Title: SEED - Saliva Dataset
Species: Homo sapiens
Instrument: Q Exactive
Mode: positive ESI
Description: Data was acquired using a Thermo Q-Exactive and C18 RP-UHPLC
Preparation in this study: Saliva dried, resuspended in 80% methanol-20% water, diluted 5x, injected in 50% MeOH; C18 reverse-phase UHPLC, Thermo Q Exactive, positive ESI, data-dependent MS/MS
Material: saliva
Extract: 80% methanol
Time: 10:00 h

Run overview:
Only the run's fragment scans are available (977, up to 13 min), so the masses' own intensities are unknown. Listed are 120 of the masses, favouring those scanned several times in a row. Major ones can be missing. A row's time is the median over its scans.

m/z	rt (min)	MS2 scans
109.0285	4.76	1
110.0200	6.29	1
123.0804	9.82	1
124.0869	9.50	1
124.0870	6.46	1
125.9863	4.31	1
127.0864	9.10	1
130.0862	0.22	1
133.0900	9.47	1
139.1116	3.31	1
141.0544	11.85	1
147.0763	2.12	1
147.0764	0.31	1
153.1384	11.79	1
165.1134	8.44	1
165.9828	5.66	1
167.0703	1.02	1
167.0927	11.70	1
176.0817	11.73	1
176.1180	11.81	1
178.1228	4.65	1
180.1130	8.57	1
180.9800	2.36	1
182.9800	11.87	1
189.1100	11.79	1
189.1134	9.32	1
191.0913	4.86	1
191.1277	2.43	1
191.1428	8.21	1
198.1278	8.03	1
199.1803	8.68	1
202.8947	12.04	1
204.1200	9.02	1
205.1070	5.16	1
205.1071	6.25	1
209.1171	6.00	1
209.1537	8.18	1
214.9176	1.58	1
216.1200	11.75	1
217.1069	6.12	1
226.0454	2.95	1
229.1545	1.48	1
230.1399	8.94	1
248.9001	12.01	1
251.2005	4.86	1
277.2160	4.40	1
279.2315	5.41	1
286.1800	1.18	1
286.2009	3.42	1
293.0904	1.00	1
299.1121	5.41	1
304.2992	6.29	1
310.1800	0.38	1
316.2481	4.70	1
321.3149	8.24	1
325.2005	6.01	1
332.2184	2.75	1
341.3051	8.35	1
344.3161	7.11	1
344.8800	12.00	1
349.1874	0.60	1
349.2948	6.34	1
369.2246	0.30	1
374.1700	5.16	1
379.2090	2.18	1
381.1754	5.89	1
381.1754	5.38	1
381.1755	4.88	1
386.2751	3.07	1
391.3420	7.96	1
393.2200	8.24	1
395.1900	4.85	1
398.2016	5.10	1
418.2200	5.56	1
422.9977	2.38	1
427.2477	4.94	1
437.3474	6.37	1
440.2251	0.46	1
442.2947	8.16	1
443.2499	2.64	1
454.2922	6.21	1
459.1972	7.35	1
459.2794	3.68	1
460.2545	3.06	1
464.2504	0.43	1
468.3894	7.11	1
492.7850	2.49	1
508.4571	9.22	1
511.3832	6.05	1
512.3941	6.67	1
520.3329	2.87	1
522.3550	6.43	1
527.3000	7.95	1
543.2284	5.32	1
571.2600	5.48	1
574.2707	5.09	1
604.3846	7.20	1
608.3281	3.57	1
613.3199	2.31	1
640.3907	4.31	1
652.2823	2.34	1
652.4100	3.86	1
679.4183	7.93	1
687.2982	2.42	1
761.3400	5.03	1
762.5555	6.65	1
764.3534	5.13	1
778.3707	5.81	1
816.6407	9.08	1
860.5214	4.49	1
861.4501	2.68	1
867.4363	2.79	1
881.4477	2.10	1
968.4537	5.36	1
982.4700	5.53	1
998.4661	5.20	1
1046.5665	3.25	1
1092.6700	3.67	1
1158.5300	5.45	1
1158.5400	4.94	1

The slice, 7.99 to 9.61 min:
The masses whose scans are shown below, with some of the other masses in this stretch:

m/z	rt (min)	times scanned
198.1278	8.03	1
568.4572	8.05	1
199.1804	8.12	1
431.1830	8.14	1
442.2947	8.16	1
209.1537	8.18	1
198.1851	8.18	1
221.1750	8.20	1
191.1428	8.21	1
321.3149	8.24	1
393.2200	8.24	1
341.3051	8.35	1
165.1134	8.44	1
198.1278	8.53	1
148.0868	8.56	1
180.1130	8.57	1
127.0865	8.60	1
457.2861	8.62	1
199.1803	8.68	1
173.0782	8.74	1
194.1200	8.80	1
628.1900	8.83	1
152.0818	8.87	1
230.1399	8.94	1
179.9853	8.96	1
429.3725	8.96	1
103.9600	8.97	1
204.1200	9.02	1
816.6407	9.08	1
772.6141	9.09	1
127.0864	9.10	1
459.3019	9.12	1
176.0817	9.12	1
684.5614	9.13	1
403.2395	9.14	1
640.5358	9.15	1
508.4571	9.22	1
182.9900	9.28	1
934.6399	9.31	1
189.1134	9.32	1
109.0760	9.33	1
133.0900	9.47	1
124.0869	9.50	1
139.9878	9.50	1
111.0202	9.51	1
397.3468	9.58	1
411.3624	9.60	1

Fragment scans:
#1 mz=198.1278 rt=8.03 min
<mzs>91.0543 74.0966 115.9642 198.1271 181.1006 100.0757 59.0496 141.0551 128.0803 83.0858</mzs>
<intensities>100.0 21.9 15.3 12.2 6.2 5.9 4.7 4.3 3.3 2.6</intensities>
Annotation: The ion is C14H16N+. Likely class: Benzene and substituted derivatives.
Peak formulas, by exact mass:
m/z 198.1271 precursor
m/z 181.1006 C14H13+ loss of NH3
m/z 91.0543 C7H7+

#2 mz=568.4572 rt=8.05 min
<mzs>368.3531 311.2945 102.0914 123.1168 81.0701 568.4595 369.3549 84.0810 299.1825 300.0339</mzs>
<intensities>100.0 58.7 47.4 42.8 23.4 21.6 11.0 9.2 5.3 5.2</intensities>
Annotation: Ion C33H62NO6+, likely [M+H]+ of C33H61NO6; structure open. Likely class: Fatty Acyls.
Peak formulas, by exact mass:
m/z 568.4595 precursor
m/z 368.3531 C23H46NO2+
m/z 311.2945 C20H39O2+
m/z 123.1168 C9H15+
m/z 102.0914 C5H12NO+
m/z 84.0810 C5H10N+
m/z 81.0701 C6H9+
Candidates for C33H61NO6 [M+H]+, with the chance of each:
CCCCCCCCCCCCCCCCCC(=O)OCCN1C(C)(C)CC(OC(=O)CCC(=O)O)CC1(C)C (in silico) (22%)
none of these (78%)

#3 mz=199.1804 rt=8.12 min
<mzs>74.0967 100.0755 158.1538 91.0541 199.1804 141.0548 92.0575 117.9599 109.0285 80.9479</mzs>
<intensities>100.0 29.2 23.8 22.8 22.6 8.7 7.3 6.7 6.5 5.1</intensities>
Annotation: Ion C11H23N2O+, likely [M+H]+ of C11H22N2O; structure open. Likely class: Organic carbonic acids and derivatives.
Peak formulas, by exact mass:
m/z 199.1804 precursor
m/z 158.1538 C9H20NO+ loss of C2H3N
m/z 100.0755 C5H10NO+ loss of C6H13N
m/z 91.0541 C7H7+
m/z 74.0967 C4H12N+
Candidates for C11H22N2O [M+H]+, with the chance of each:
3-cyclohexyl-1,1-diethylurea, CCN(CC)C(=O)NC1CCCCC1 (38%)
none of these (62%)

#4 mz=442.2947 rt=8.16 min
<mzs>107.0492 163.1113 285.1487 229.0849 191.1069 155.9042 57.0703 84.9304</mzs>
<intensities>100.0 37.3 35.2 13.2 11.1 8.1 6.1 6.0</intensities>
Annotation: Ion C27H40NO4+, likely [M+NH4]+ of C27H36O4; structure open. Likely class: Benzene and substituted derivatives.
Peak formulas, by exact mass:
m/z 285.1487 C18H21O3+
m/z 229.0849 C14H13O3+
m/z 191.1069 C12H15O2+
m/z 163.1113 C11H15O+
m/z 107.0492 C7H7O+
m/z 57.0703 C4H9+

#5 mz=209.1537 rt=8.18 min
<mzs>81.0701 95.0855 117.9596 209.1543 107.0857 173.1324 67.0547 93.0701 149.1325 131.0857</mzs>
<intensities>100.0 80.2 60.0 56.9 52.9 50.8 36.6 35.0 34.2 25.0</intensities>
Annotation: The ion is C13H21O2+.
Peak formulas, by exact mass:
m/z 209.1543 precursor
m/z 173.1324 C13H17+ loss of 2 H2O
m/z 149.1325 C11H17+ loss of C2H4O2
m/z 131.0857 C10H11+
m/z 107.0857 C8H11+
m/z 95.0855 C7H11+
m/z 93.0701 C7H9+
m/z 81.0701 C6H9+
m/z 67.0547 C5H7+

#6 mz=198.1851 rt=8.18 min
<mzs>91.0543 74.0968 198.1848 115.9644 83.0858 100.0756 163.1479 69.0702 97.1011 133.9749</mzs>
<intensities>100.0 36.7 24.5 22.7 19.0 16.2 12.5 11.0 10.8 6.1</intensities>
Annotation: The ion is C12H24NO+.
Peak formulas, by exact mass:
m/z 198.1848 precursor
m/z 163.1479 C12H19+ loss of H2O + NH3
m/z 100.0756 C5H10NO+ loss of C7H14
m/z 97.1011 C7H13+
m/z 91.0543 C7H7+
m/z 83.0858 C6H11+
m/z 74.0968 C4H12N+
m/z 69.0702 C5H9+

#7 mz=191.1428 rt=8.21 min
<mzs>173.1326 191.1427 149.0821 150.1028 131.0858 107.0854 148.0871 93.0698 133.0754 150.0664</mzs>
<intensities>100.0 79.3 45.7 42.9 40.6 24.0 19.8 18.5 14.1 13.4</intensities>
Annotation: The ion is C13H19O+.
Peak formulas, by exact mass:
m/z 191.1427 precursor
m/z 173.1326 C13H17+ loss of H2O
m/z 131.0858 C10H11+ loss of C3H8O
m/z 107.0854 C8H11+ loss of C5H8O
m/z 93.0698 C7H9+ loss of C6H10O

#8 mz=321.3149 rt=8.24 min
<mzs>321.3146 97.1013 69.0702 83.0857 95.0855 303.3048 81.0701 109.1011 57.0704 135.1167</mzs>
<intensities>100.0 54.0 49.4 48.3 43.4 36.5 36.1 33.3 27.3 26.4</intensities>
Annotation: The ion is C22H41O+. Likely class: Fatty Acyls.
Peak formulas, by exact mass:
m/z 321.3146 precursor
m/z 303.3048 C22H39+ loss of H2O
m/z 135.1167 C10H15+
m/z 109.1011 C8H13+
m/z 97.1013 C7H13+
m/z 95.0855 C7H11+
m/z 83.0857 C6H11+
m/z 81.0701 C6H9+
m/z 69.0702 C5H9+
m/z 57.0704 C4H9+

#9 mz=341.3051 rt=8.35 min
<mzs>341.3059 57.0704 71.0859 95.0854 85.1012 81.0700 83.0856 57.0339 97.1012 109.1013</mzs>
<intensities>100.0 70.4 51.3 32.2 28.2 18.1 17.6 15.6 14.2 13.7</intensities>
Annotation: The ion is C21H41O3+. Likely class: Glycerolipids.
Peak formulas, by exact mass:
m/z 341.3059 precursor
m/z 109.1013 C8H13+
m/z 97.1012 C7H13+
m/z 95.0854 C7H11+
m/z 85.1012 C6H13+
m/z 83.0856 C6H11+
m/z 81.0700 C6H9+
m/z 71.0859 C5H11+
m/z 57.0704 C4H9+
m/z 57.0339 C3H5O+

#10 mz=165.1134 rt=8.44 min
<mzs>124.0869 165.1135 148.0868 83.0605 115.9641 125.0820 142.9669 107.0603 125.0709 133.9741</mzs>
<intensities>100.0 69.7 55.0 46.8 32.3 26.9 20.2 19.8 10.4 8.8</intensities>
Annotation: The ion is C8H13N4+.
Peak formulas, by exact mass:
m/z 165.1135 precursor
m/z 148.0868 C8H10N3+ loss of NH3
m/z 125.0820 C5H9N4+ loss of C3H4
m/z 124.0869 C6H10N3+ loss of C2H3N
m/z 107.0603 C6H7N2+ loss of C2H6N2
m/z 83.0605 C4H7N2+ loss of C4H6N2

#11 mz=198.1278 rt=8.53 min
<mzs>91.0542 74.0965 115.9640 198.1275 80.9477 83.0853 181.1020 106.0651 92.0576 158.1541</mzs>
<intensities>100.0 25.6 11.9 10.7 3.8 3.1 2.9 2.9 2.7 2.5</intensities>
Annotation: The ion is C14H16N+. Likely class: Benzene and substituted derivatives.
Peak formulas, by exact mass:
m/z 198.1275 precursor
m/z 91.0542 C7H7+

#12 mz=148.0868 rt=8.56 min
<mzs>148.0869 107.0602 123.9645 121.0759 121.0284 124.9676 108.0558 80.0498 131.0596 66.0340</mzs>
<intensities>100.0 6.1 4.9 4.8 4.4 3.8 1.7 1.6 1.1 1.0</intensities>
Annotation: The ion is C8H10N3+.
Peak formulas, by exact mass:
m/z 148.0869 precursor
m/z 131.0596 C8H7N2+ loss of NH3
m/z 121.0759 C7H9N2+ loss of HCN
m/z 108.0558 C5H6N3+ loss of C3H4
m/z 107.0602 C6H7N2+ loss of C2H3N
m/z 80.0498 C5H6N+ loss of C3H4N2
m/z 66.0340 C4H4N+ loss of C4H6N2

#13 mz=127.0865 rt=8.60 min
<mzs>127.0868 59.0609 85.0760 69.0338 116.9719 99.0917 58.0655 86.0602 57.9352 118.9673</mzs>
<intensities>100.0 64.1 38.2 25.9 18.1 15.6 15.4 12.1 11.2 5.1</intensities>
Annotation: Ion C6H11N2O+, likely [M+H]+ of C6H10N2O; structure open.
Peak formulas, by exact mass:
m/z 127.0868 precursor
m/z 99.0917 C5H11N2+ loss of CO
m/z 86.0602 C4H8NO+ loss of C2H3N
m/z 85.0760 C4H9N2+ loss of C2H2O
m/z 69.0338 C4H5O+ loss of C2H6N2
m/z 59.0609 C2H7N2+ loss of C4H4O
m/z 58.0655 C3H8N+ loss of C3H3NO
Candidates for C6H10N2O [M+H]+, with the chance of each:
2,4-dimethyl-4,5-dihydro-1H-pyrimidin-6-one, CC1=NC(C)CC(=O)N1 (45%)
2-methyl-1,4,5,6-tetrahydro-1,3-diazepin-7-one, CC1=NCCCC(=O)N1 (6%)
none of these (49%)

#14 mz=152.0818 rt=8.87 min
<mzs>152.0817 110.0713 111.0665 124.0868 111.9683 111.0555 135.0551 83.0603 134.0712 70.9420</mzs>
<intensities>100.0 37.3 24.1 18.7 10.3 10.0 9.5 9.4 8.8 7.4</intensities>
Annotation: The ion is C7H10N3O+.
Peak formulas, by exact mass:
m/z 152.0817 precursor
m/z 135.0551 C7H7N2O+ loss of NH3
m/z 134.0712 C7H8N3+ loss of H2O
m/z 124.0868 C6H10N3+ loss of CO
m/z 111.0555 C5H7N2O+ loss of C2H3N
m/z 110.0713 C5H8N3+ loss of C2H2O
m/z 83.0603 C4H7N2+ loss of C3H3NO

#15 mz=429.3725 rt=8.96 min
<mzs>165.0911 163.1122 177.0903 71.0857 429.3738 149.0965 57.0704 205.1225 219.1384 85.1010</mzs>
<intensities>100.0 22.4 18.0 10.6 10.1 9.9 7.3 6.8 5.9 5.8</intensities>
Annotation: The ion is C29H49O2+. Likely class: Prenol lipids.
Peak formulas, by exact mass:
m/z 429.3738 precursor
m/z 219.1384 C14H19O2+
m/z 205.1225 C13H17O2+
m/z 177.0903 C11H13O2+
m/z 165.0911 C10H13O2+
m/z 163.1122 C11H15O+
m/z 149.0965 C10H13O+
m/z 85.1010 C6H13+
m/z 71.0857 C5H11+
m/z 57.0704 C4H9+

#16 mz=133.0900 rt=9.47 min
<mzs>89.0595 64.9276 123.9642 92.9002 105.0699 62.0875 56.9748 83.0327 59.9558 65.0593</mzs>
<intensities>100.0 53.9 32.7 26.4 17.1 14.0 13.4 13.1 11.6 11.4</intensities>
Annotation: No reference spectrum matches. No confident formula. Fragments with one fitting formula: 105.0699 C8H9+.

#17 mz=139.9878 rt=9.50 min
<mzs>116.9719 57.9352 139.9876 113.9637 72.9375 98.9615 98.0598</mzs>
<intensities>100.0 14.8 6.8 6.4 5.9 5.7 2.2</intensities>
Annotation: Likely inorganic or metal-containing ion.

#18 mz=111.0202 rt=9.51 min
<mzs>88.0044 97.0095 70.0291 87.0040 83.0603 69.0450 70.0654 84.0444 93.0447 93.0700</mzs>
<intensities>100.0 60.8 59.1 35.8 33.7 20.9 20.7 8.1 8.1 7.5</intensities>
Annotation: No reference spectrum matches. No confident formula.

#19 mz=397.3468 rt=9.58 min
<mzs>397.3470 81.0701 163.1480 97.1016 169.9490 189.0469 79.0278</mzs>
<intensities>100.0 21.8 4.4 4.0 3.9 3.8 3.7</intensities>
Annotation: Best ion formula, uncertain: C28H45O+.
Peak formulas, by exact mass:
m/z 397.3470 precursor
m/z 163.1480 C12H19+
m/z 97.1016 C7H13+
m/z 81.0701 C6H9+
Candidates for C28H44O [M+H]+, with the chance of each:
CC(C)CCCC(C)C1CCC2C3CC45C=CC(=O)C4CCC5(C)C3CCC12C (20%)
C#CC(CC)CCC(C)C1CCC2C3CC=C4CC(O)CCC4(C)C3CCC12C (8%)
Dendronesterone B, C=C(CCC(C)C1CCC2C3CCC4CC(=O)C=CC4(C)C3CCC12C)C(C)C (7%)
campesta-3,5-dien-7-one, CC(C)C(C)CCC(C)C1CCC2C3C(=O)C=C4C=CCCC4(C)C3CCC12C (5%)
none of these (60%)

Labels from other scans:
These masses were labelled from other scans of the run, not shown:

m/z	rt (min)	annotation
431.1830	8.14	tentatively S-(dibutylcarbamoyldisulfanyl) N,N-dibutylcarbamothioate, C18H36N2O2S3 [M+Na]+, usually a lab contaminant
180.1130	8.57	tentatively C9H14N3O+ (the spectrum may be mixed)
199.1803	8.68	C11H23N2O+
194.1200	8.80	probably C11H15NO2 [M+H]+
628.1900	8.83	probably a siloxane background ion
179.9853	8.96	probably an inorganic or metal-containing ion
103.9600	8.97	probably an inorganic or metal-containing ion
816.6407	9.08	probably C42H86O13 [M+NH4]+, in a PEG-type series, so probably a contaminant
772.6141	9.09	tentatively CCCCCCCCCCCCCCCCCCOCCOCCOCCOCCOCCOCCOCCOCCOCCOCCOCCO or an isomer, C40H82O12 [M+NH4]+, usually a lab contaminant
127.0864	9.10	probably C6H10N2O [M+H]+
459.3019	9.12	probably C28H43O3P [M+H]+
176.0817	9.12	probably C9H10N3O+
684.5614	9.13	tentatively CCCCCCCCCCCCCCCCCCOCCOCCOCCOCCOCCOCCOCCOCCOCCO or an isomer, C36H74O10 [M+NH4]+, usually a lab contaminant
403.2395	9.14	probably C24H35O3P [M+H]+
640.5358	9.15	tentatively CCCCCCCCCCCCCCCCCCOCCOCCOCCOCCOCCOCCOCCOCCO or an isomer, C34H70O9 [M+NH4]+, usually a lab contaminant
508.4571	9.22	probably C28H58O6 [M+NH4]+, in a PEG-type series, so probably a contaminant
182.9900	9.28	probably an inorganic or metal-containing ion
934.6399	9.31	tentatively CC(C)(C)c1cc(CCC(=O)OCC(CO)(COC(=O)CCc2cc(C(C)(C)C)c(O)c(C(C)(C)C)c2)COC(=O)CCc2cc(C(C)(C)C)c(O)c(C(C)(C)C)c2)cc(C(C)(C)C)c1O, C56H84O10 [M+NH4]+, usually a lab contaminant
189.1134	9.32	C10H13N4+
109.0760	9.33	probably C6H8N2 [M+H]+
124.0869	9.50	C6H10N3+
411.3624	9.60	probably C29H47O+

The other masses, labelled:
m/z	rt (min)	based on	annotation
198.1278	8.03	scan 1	C14H16N+
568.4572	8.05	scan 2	probably C33H61NO6 [M+H]+
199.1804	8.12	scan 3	probably C11H22N2O [M+H]+
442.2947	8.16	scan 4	probably C27H36O4 [M+NH4]+
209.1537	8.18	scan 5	C13H21O2+
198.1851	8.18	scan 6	C12H24NO+
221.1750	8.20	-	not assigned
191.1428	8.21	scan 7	C13H19O+
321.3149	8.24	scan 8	C22H41O+
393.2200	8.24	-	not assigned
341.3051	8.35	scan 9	C21H41O3+
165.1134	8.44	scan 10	C8H13N4+
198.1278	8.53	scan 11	C14H16N+
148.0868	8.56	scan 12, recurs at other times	C8H10N3+ (perhaps background, or a peak's tail)
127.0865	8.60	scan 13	probably C6H10N2O [M+H]+
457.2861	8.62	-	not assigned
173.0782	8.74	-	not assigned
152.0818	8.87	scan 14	C7H10N3O+
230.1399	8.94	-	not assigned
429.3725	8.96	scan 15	C29H49O2+
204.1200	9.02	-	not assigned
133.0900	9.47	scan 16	not assigned
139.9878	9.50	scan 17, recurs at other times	probably an inorganic or metal-containing ion (perhaps background, or a peak's tail)
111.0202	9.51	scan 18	not assigned
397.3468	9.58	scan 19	tentatively C28H45O+